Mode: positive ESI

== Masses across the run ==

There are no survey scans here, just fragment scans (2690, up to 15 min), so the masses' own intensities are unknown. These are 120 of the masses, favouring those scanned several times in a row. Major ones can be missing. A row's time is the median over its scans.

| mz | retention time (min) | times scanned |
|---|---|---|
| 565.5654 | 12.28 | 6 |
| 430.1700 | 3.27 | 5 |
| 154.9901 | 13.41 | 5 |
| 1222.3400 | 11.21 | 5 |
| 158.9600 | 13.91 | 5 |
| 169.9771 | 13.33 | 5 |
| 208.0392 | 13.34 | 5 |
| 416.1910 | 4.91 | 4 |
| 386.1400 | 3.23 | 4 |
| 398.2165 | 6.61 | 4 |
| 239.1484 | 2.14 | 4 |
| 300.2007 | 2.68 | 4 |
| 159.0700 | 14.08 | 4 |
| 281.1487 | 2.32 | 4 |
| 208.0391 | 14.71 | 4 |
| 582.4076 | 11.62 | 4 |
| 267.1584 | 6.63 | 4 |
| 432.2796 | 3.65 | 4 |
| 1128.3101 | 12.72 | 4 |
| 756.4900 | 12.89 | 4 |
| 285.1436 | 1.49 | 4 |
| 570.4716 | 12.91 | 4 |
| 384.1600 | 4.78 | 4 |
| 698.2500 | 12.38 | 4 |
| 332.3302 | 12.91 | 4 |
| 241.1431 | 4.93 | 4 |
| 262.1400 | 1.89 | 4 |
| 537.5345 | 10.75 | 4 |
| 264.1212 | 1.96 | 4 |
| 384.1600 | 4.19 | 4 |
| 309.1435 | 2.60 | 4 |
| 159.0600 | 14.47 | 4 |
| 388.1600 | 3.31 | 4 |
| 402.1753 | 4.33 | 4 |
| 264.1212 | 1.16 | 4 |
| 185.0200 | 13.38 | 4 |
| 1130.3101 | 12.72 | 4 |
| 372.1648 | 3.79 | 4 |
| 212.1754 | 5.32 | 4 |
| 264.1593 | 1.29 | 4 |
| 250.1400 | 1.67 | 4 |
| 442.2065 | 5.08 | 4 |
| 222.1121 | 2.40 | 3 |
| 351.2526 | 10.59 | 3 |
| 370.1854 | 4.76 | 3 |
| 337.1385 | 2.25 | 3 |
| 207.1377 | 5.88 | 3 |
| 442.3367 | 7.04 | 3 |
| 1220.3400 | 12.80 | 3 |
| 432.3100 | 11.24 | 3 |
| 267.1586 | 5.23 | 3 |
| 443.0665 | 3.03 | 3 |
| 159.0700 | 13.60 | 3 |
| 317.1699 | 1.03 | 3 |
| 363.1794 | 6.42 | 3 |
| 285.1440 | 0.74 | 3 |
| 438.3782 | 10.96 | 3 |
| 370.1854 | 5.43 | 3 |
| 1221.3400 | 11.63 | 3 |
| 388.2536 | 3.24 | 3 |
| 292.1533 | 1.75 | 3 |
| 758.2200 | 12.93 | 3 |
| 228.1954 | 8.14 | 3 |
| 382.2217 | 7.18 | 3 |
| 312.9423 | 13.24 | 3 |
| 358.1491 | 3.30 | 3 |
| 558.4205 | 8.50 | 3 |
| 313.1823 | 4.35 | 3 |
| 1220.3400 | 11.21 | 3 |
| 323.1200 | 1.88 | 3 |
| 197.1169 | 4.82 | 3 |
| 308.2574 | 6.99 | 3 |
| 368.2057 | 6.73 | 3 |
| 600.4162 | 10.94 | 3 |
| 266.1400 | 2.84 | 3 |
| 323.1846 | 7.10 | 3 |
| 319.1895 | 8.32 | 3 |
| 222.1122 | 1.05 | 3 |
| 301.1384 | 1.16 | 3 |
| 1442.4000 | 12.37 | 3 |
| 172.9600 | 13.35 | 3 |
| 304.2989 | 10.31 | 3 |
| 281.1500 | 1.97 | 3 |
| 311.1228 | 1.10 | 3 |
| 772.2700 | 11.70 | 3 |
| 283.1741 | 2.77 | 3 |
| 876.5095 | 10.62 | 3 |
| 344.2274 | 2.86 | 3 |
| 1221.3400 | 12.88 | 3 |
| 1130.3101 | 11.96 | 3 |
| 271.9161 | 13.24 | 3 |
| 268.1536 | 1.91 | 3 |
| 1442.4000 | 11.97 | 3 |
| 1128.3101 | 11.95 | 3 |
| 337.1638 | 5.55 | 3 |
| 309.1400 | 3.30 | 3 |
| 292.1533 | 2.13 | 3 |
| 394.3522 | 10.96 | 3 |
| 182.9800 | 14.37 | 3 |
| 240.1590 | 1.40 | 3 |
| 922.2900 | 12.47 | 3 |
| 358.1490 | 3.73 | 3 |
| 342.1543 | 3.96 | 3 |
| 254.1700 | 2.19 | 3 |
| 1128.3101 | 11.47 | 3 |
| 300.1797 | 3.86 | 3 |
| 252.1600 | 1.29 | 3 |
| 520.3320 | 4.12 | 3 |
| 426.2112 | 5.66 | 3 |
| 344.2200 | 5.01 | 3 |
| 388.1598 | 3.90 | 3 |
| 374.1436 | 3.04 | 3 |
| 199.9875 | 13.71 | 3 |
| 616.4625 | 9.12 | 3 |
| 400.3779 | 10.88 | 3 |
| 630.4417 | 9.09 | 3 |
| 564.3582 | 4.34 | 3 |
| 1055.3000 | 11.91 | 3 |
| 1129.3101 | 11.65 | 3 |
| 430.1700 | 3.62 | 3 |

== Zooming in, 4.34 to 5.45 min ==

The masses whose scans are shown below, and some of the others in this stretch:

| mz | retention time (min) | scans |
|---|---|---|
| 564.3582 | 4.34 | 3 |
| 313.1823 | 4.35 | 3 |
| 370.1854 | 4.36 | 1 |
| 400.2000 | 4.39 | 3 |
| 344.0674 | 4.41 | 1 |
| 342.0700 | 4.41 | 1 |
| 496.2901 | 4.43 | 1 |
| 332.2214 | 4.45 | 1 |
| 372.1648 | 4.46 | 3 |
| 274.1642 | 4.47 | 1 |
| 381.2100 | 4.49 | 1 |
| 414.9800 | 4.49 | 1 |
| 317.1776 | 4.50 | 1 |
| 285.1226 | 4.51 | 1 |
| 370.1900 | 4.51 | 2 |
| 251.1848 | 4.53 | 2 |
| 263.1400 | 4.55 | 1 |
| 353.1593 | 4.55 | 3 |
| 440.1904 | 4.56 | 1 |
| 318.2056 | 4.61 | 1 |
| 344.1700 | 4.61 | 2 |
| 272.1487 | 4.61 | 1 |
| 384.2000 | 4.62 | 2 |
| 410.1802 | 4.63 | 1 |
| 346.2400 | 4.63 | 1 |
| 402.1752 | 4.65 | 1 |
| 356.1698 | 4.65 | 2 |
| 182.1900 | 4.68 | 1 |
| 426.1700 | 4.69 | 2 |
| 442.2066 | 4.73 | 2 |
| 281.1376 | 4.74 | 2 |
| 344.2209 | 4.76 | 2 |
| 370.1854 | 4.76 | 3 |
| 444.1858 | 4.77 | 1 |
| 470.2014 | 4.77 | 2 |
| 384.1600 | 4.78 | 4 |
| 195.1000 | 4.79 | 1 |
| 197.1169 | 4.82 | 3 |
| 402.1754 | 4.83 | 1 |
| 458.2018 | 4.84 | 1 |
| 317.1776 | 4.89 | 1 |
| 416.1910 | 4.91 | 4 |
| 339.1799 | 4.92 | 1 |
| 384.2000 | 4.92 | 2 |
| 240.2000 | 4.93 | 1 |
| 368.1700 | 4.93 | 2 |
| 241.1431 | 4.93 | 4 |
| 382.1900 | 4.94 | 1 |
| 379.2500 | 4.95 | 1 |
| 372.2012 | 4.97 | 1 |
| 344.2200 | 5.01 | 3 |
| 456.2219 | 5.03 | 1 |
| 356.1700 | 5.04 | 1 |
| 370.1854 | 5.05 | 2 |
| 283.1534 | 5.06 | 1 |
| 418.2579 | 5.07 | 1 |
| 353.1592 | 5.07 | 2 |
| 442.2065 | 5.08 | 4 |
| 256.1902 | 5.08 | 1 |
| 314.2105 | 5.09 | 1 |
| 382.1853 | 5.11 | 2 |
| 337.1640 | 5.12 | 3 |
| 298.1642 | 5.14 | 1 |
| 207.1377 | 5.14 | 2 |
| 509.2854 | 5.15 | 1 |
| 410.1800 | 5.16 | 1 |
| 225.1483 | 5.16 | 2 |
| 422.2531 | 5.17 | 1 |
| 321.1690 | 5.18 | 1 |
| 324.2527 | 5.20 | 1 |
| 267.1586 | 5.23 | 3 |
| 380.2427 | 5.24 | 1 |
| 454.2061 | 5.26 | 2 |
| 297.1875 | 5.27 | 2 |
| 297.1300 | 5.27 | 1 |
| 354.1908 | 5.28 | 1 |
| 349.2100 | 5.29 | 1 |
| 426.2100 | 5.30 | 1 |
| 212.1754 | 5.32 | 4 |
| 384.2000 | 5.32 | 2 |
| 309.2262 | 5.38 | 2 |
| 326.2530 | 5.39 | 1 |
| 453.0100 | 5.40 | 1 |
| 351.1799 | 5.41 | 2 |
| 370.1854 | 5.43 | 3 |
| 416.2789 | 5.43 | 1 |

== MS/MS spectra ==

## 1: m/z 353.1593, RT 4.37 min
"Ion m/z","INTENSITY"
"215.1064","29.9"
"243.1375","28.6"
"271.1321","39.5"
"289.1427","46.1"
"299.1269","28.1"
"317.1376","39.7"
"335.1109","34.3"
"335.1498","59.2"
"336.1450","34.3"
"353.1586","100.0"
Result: Ion C18H25O7+, likely [M+H]+ of C18H24O7; structure open.
Peaks:
  353.1586 C18H25O7+ (precursor)
  317.1376 C18H21O5+ loss of 2 H2O
  299.1269 C18H19O4+ loss of 3 H2O
  289.1427 C17H21O4+ loss of CH2O2 + H2O
  271.1321 C17H19O3+
  243.1375 C16H19O2+ loss of C2H6O5
  215.1064 C14H15O2+ loss of C4H10O5

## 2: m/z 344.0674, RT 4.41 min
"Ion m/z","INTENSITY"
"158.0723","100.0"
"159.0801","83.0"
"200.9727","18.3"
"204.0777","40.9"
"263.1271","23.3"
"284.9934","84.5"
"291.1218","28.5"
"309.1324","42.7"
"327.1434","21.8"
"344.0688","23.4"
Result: Probably not a sample metabolite as such: calcium adduct ion, CaC9H22NO8S+.

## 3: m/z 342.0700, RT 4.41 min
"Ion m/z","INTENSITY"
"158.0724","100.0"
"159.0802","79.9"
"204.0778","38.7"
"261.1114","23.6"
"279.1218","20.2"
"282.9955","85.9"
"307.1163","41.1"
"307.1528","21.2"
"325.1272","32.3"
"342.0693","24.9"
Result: Probably not a sample metabolite as such: calcium adduct ion, CaC9H20NO10+.

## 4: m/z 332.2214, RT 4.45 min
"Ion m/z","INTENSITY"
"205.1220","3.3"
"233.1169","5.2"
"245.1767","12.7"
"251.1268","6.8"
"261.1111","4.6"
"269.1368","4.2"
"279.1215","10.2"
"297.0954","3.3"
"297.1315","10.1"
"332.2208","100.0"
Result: Best ion formula, uncertain: C20H30NO3+.
Peaks:
  332.2208 C20H30NO3+ (precursor)
  245.1767 C16H23NO+•
  233.1169 C14H17O3+ loss of C6H13N
  205.1220 C13H17O2+ loss of C7H13NO

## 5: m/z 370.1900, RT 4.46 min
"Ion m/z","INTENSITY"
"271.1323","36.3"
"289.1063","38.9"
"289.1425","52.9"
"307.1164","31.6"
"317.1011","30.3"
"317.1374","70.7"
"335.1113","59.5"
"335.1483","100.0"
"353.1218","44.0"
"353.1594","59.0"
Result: Probably not a sample metabolite as such: calcium adduct ion, CaC17H32NO5+.

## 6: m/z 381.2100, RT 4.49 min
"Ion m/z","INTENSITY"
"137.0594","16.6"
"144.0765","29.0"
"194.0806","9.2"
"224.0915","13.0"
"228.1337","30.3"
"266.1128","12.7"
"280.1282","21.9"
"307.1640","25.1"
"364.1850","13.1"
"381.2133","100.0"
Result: Best ion formula, uncertain: C18H29N4O5+.
Peaks:
  381.2133 C18H29N4O5+ (precursor)
  364.1850 C18H26N3O5+ loss of NH3
  307.1640 C16H23N2O4+ loss of C2H6N2O
  280.1282 C13H18N3O4+ loss of C5H11NO
  266.1128 C12H16N3O4+ loss of C6H13NO
  228.1337 C10H18N3O3+ loss of C8H11NO2
  224.0915 C11H14NO4+ loss of C7H15N3O
  194.0806 C10H12NO3+ loss of C8H17N3O2
  144.0765 C5H10N3O2+
  137.0594 C8H9O2+

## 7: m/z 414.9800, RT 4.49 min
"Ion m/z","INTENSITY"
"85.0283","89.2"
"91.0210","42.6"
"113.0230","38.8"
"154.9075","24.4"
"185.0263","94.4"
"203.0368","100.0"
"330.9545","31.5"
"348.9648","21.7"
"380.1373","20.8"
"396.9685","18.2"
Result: Mass differences fit H2O to 396.9685. Fragments with one fitting formula: 113.0230 C5H5O3+, 85.0283 C4H5O2+.

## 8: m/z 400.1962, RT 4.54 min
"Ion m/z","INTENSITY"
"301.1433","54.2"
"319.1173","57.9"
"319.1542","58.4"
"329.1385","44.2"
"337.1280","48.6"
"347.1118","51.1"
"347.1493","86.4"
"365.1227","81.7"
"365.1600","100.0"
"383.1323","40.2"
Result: Ion C19H30NO8+, likely [M+NH4]+ of C19H26O8; structure open.
Peaks:
  347.1493 C19H23O6+ loss of 2 H2O + NH3
  337.1280 C17H21O7+
  329.1385 C19H21O5+
  319.1542 C18H23O5+
  319.1173 C17H19O6+
  301.1433 C18H21O4+

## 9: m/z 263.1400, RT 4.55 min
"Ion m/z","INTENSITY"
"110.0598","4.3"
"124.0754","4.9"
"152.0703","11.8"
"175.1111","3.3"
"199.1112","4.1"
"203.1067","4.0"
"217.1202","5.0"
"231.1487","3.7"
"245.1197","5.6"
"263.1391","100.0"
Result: Fragments with one fitting formula: 152.0703 C8H10NO2+, 124.0754 C7H10NO+, 110.0598 C6H8NO+.

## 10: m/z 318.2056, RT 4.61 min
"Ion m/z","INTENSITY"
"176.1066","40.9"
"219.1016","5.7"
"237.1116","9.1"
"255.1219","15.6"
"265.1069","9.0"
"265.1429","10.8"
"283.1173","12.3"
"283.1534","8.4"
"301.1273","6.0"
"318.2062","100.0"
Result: Best ion formula, uncertain: C19H28NO3+.

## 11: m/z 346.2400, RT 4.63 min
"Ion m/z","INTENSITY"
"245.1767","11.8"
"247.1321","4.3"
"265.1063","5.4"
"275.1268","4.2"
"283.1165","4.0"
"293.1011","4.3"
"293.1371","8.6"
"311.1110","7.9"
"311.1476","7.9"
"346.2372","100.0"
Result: Best ion formula, uncertain: C21H32NO3+.
Peaks:
  346.2372 C21H32NO3+ (precursor)
  247.1321 C15H19O3+ loss of C6H13N
  245.1767 C16H23NO+•

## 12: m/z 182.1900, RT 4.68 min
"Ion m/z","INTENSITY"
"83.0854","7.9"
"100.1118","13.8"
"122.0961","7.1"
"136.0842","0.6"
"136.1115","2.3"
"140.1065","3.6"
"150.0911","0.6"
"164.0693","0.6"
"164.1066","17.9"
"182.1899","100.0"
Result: The ion is C12H24N+.

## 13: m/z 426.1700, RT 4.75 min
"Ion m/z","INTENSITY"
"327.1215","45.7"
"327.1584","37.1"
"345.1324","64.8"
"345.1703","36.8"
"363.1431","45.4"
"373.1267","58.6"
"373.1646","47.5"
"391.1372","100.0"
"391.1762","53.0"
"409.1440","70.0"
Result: Mass differences fit NH3 to 409.1440.

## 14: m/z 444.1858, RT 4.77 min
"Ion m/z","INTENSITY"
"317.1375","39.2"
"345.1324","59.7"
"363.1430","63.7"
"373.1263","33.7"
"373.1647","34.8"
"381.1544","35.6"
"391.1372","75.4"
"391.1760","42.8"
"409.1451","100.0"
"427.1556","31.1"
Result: Ion C20H30NO10+, likely [M+NH4]+ of C20H26O10; structure open.
Peaks:
  391.1372 C20H23O8+ loss of 2 H2O + NH3
  381.1544 C19H25O8+ loss of CH5NO2
  373.1263 C20H21O7+
  363.1430 C19H23O7+
  345.1324 C19H21O6+
  317.1375 C18H21O5+

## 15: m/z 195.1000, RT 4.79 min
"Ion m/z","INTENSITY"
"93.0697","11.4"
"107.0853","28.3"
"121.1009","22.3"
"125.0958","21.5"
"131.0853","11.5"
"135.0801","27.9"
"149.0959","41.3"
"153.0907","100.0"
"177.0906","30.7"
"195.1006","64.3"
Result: Mass differences fit H2O to 177.0906. Fragments with one fitting formula: 153.0907 C9H13O2+, 149.0959 C10H13O+, 135.0801 C9H11O+, 131.0853 C10H11+, 125.0958 C8H13O+, 107.0853 C8H11+, 93.0697 C7H9+.

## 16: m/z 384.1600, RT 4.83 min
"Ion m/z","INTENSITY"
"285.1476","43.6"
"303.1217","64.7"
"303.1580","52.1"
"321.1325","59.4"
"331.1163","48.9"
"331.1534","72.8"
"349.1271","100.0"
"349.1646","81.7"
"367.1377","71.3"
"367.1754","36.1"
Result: Probably not a sample metabolite as such: calcium adduct ion, CaC13H32N2O6S+.

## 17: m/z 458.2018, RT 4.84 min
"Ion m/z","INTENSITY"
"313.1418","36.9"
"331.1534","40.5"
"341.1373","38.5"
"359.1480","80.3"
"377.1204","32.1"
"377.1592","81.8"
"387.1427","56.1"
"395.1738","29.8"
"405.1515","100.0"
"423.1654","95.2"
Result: The ion is C21H32NO10+.
Peaks:
  423.1654 C21H27O9+ loss of H2O + NH3
  387.1427 C21H23O7+
  377.1592 C20H25O7+
  359.1480 C20H23O6+
  341.1373 C20H21O5+
  331.1534 C19H23O5+
  313.1418 C19H21O4+

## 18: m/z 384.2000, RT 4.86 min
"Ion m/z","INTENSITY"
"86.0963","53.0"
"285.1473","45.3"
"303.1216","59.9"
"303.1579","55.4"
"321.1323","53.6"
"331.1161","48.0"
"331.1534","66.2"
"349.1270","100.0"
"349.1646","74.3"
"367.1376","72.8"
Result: The ion is C19H30NO7+.
Peaks:
  349.1646 C19H25O6+ loss of H2O + NH3
  331.1534 C19H23O5+ loss of 2 H2O + NH3
  321.1323 C17H21O6+
  303.1579 C18H23O4+
  303.1216 C17H19O5+
  285.1473 C18H21O3+

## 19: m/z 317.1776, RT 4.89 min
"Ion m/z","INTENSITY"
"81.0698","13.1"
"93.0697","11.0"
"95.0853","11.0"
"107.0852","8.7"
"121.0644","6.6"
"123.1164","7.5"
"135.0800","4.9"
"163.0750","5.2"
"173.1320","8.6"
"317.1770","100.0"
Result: Candidate ion formulas, none certain: C16H29O4S+, score 0.63. Top candidate: [M+H]+ of C16H28O4S. Assuming C16H29O4S+: fragments: 173.1320 C13H17+, 163.0750 C10H11O2+, 135.0800 C9H11O+, 123.1164 C9H15+, 121.0644 C8H9O+, 107.0852 C8H11+, 95.0853 C7H11+, 93.0697 C7H9+, 81.0698 C6H9+.

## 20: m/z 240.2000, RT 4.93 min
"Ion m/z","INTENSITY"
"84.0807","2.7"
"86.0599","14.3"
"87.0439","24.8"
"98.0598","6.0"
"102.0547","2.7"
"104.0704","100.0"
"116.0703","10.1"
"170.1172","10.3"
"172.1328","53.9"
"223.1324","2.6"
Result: Not annotated.

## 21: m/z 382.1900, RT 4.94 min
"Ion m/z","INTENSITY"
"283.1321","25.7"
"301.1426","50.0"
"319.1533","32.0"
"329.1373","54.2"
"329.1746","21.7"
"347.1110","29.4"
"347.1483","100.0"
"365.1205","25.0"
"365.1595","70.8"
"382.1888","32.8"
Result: Likely metal adduct ion.

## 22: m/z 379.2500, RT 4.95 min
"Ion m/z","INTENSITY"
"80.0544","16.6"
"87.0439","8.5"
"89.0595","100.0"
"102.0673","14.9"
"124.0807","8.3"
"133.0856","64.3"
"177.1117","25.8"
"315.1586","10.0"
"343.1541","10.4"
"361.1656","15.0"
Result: Best ion formula, uncertain: C22H35O5+.
Peaks:
  87.0439 C4H7O2+

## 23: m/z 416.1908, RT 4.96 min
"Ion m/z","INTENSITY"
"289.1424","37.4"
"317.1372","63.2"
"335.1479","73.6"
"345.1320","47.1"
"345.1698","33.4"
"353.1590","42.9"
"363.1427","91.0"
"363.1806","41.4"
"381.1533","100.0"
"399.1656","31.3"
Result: Ion C19H30NO9+, likely [M+NH4]+ of C19H26O9; structure open.
Peaks:
  381.1533 C19H25O8+ loss of H2O + NH3
  363.1427 C19H23O7+ loss of 2 H2O + NH3
  353.1590 C18H25O7+ loss of CH5NO2
  345.1320 C19H21O6+
  335.1479 C18H23O6+
  317.1372 C18H21O5+
  289.1424 C17H21O4+

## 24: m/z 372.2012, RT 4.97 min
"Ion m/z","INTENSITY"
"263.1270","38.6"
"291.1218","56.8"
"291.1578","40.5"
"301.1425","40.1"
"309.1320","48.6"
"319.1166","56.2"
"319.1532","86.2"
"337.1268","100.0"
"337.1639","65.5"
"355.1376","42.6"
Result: Ion C18H30NO7+, likely [M+NH4]+ of C18H26O7; structure open.
Peaks:
  337.1639 C18H25O6+ loss of H2O + NH3
  319.1532 C18H23O5+ loss of 2 H2O + NH3
  309.1320 C16H21O6+
  301.1425 C18H21O4+
  291.1578 C17H23O4+
  291.1218 C16H19O5+
  263.1270 C15H19O4+

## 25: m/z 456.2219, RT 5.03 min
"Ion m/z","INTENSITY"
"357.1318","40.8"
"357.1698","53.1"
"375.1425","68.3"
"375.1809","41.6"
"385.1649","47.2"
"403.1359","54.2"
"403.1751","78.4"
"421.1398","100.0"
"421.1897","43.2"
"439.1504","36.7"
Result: The ion is C22H34NO9+.
Peaks:
  403.1751 C22H27O7+ loss of 2 H2O + NH3
  385.1649 C22H25O6+
  375.1425 C20H23O7+
  357.1698 C21H25O5+
  357.1318 C20H21O6+

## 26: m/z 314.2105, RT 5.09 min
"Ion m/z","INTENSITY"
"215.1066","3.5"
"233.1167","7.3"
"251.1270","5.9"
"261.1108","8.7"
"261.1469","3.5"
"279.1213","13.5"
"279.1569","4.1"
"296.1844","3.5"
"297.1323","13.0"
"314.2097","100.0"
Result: Unknown.

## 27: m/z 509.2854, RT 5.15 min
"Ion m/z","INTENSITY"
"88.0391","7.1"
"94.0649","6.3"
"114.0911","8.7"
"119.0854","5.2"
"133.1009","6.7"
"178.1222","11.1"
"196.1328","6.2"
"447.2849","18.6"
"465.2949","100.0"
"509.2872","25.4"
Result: Best ion formula, uncertain: C26H41N2O8+.
Peaks:
  509.2872 C26H41N2O8+ (precursor)
  465.2949 C25H41N2O6+ loss of CO2
  447.2849 C25H39N2O5+ loss of CH2O3
  196.1328 C11H18NO2+
  178.1222 C11H16NO+
  119.0854 C9H11+
  114.0911 C6H12NO+
  94.0649 C6H8N+
  88.0391 C3H6NO2+

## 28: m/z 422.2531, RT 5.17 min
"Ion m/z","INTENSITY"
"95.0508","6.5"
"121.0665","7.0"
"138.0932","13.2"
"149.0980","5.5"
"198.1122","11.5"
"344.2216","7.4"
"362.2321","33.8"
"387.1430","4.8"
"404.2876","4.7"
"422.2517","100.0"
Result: Mass differences fit C2H4O2 to 362.2321.

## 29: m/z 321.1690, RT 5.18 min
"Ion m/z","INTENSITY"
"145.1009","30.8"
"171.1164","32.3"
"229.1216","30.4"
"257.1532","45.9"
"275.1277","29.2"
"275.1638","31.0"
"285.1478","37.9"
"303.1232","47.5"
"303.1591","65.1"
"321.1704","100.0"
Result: Ion C18H25O5+, likely [M+H]+ of C18H24O5; structure open.
Peaks:
  321.1704 C18H25O5+ (precursor)
  303.1591 C18H23O4+ loss of H2O
  285.1478 C18H21O3+ loss of 2 H2O
  275.1638 C17H23O3+ loss of CH2O2
  275.1277 C16H19O4+ loss of C2H6O
  257.1532 C17H21O2+ loss of CH2O2 + H2O
  229.1216 C15H17O2+ loss of C3H8O3
  171.1164 C13H15+ loss of C5H10O5

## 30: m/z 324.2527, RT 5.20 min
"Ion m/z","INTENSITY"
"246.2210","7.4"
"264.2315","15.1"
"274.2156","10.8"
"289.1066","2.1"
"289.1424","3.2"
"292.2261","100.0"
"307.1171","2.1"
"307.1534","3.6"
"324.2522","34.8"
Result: Ion C19H34NO3+, likely [M+H]+ of C19H33NO3; structure open.
Peaks:
  324.2522 C19H34NO3+ (precursor)
  292.2261 C18H30NO2+ loss of CH4O
  274.2156 C18H28NO+
  264.2315 C17H30NO+ loss of C2H4O2
  246.2210 C17H28N+ loss of C2H6O3

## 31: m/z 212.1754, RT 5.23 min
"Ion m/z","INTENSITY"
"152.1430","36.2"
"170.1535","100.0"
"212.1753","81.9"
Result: Ion C11H22N3O+, likely [M+H]+ of C11H21N3O; structure open.
Peaks:
  212.1753 C11H22N3O+ (precursor)
  170.1535 C10H20NO+ loss of CH2N2
  152.1430 C10H18N+ loss of CH4N2O

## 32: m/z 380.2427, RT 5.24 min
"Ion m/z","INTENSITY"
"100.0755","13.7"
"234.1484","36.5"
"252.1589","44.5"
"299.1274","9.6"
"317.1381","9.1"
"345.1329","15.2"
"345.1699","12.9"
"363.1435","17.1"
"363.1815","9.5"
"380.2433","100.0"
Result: Ion C21H34NO5+, likely [M+H]+ of C21H33NO5; structure open.
Peaks:
  380.2433 C21H34NO5+ (precursor)
  252.1589 C14H22NO3+ loss of C7H12O2
  234.1484 C14H20NO2+ loss of C7H14O3
  100.0755 C5H10NO+

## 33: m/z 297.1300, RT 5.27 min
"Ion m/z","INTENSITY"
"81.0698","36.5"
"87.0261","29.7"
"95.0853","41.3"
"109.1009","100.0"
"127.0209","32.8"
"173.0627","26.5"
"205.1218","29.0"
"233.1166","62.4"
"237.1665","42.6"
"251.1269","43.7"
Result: Best ion formula, uncertain: C13H22NaO6+. This spectrum alone may not be enough to confirm it.

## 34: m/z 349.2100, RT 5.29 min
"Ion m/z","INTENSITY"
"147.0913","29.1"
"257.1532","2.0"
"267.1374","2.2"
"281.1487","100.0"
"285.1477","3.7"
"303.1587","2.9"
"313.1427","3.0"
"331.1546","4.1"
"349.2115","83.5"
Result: Best ion formula, uncertain: C19H29N2O4+.
Peaks:
  349.2115 C19H29N2O4+ (precursor)
  281.1487 C14H21N2O4+ loss of C5H8
  147.0913 C9H11N2+

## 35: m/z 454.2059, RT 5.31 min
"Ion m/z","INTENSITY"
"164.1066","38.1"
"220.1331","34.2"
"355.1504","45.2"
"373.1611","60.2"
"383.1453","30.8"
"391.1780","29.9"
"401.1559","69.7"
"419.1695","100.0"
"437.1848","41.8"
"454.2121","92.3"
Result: Mass differences fit H2O + NH3 to 419.1695. Fragments with one fitting formula: 164.1066 C10H14NO+.

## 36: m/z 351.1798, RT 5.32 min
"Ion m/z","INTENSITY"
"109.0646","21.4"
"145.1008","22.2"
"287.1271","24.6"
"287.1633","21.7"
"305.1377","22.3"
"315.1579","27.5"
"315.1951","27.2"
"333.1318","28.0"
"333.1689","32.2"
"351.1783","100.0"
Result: Ion C19H27O6+, likely [M+H]+ of C19H26O6; structure open.
Peaks:
  351.1783 C19H27O6+ (precursor)
  333.1689 C19H25O5+ loss of H2O
  315.1579 C19H23O4+ loss of 2 H2O
  305.1377 C17H21O5+ loss of C2H6O
  287.1633 C18H23O3+ loss of CH2O2 + H2O
  287.1271 C17H19O4+
  109.0646 C7H9O+

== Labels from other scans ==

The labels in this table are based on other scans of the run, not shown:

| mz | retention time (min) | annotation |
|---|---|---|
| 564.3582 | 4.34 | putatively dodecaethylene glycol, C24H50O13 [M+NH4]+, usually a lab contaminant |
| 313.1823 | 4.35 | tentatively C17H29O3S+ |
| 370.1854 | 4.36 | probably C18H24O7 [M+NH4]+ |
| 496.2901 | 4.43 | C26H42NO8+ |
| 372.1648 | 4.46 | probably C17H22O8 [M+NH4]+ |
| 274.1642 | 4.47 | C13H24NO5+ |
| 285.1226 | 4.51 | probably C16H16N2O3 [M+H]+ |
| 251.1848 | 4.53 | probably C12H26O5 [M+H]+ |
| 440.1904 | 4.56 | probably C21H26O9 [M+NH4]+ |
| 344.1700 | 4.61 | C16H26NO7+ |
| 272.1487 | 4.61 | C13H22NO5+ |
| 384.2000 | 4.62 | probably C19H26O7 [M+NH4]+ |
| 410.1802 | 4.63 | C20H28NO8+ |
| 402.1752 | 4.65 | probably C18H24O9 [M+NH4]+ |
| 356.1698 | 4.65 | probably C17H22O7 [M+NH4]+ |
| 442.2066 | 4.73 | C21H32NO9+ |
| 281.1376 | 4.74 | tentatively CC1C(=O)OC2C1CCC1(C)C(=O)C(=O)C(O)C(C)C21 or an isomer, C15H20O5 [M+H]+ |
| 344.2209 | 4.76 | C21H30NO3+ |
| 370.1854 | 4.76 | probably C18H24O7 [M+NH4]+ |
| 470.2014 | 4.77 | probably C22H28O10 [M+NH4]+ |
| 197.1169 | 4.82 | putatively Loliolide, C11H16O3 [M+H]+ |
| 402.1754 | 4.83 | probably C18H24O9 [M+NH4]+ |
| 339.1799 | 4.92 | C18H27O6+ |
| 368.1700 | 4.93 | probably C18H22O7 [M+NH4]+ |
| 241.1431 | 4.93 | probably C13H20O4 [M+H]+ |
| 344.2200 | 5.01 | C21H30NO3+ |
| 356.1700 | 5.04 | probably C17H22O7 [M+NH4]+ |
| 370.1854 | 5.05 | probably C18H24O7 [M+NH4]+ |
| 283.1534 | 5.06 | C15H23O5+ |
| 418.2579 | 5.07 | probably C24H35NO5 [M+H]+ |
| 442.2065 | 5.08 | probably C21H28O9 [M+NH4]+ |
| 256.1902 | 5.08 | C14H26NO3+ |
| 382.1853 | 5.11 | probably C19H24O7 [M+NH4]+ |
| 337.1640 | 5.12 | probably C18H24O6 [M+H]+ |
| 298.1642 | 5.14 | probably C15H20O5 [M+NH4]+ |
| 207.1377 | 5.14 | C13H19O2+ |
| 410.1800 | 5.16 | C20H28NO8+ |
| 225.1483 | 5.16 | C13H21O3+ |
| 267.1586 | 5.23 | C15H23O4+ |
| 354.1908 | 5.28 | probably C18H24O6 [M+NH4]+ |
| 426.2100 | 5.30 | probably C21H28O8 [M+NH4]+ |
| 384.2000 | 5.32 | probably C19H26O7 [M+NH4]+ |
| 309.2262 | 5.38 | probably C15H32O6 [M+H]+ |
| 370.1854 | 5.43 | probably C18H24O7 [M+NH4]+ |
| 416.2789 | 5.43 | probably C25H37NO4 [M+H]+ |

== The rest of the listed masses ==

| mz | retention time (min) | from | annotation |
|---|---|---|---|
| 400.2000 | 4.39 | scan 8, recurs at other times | probably C19H26O8 [M+NH4]+ (perhaps background, or a peak's tail) |
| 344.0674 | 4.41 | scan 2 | probably a calcium adduct ion |
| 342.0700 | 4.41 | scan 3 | probably a calcium adduct ion |
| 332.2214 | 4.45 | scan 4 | tentatively C20H30NO3+ |
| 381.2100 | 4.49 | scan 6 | tentatively C18H29N4O5+ |
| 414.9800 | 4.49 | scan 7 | unknown |
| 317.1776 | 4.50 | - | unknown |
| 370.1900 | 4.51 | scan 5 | probably a calcium adduct ion |
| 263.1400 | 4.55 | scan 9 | unknown |
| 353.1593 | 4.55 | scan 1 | probably C18H24O7 [M+H]+ |
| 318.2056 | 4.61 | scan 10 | tentatively C19H28NO3+ |
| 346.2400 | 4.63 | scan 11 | tentatively C21H32NO3+ |
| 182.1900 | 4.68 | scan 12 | probably C12H24N+ |
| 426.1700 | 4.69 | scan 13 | unknown |
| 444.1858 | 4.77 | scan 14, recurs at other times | probably C20H26O10 [M+NH4]+ (perhaps background, or a peak's tail) |
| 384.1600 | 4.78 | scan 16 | probably a calcium adduct ion |
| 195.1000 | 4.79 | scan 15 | unknown |
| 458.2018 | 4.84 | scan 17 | C21H32NO10+ |
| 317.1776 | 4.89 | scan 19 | unknown |
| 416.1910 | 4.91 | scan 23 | probably C19H26O9 [M+NH4]+ |
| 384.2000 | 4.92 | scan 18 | C19H30NO7+ |
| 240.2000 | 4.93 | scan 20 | unknown |
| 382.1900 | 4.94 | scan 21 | probably a metal adduct ion |
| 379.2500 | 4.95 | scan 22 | tentatively C22H35O5+ |
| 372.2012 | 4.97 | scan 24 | probably C18H26O7 [M+NH4]+ |
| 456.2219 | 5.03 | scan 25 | C22H34NO9+ |
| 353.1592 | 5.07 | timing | probably [M+H]+ of the molecule that gives 370.1854 (C18H24O7) |
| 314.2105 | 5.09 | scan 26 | unknown |
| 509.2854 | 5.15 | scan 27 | tentatively C26H41N2O8+ |
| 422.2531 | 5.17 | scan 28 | unknown |
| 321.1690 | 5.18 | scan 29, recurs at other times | probably C18H24O5 [M+H]+ (perhaps background, or a peak's tail) |
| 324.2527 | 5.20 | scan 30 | probably C19H33NO3 [M+H]+ |
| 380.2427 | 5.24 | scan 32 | probably C21H33NO5 [M+H]+ |
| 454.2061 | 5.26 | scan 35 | unknown |
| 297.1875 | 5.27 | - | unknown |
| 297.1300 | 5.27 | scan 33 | tentatively C13H22NaO6+ |
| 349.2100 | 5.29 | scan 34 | tentatively C19H29N2O4+ |
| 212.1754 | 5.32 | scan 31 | probably C11H21N3O [M+H]+ |
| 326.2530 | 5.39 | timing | probably [M+NH4]+ of the molecule that gives 309.2262 (C15H32O6) |
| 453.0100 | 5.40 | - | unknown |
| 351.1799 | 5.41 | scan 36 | probably C19H26O6 [M+H]+ |

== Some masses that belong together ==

- At 5.05 min, 2 masses probably come from one molecule, C18H24O7: 370.1854 [M+NH4]+ and 353.1592 [M+H]+.
- At 5.38 min, 2 masses probably come from one molecule, C15H32O6: 309.2262 [M+H]+ and 326.2530 [M+NH4]+.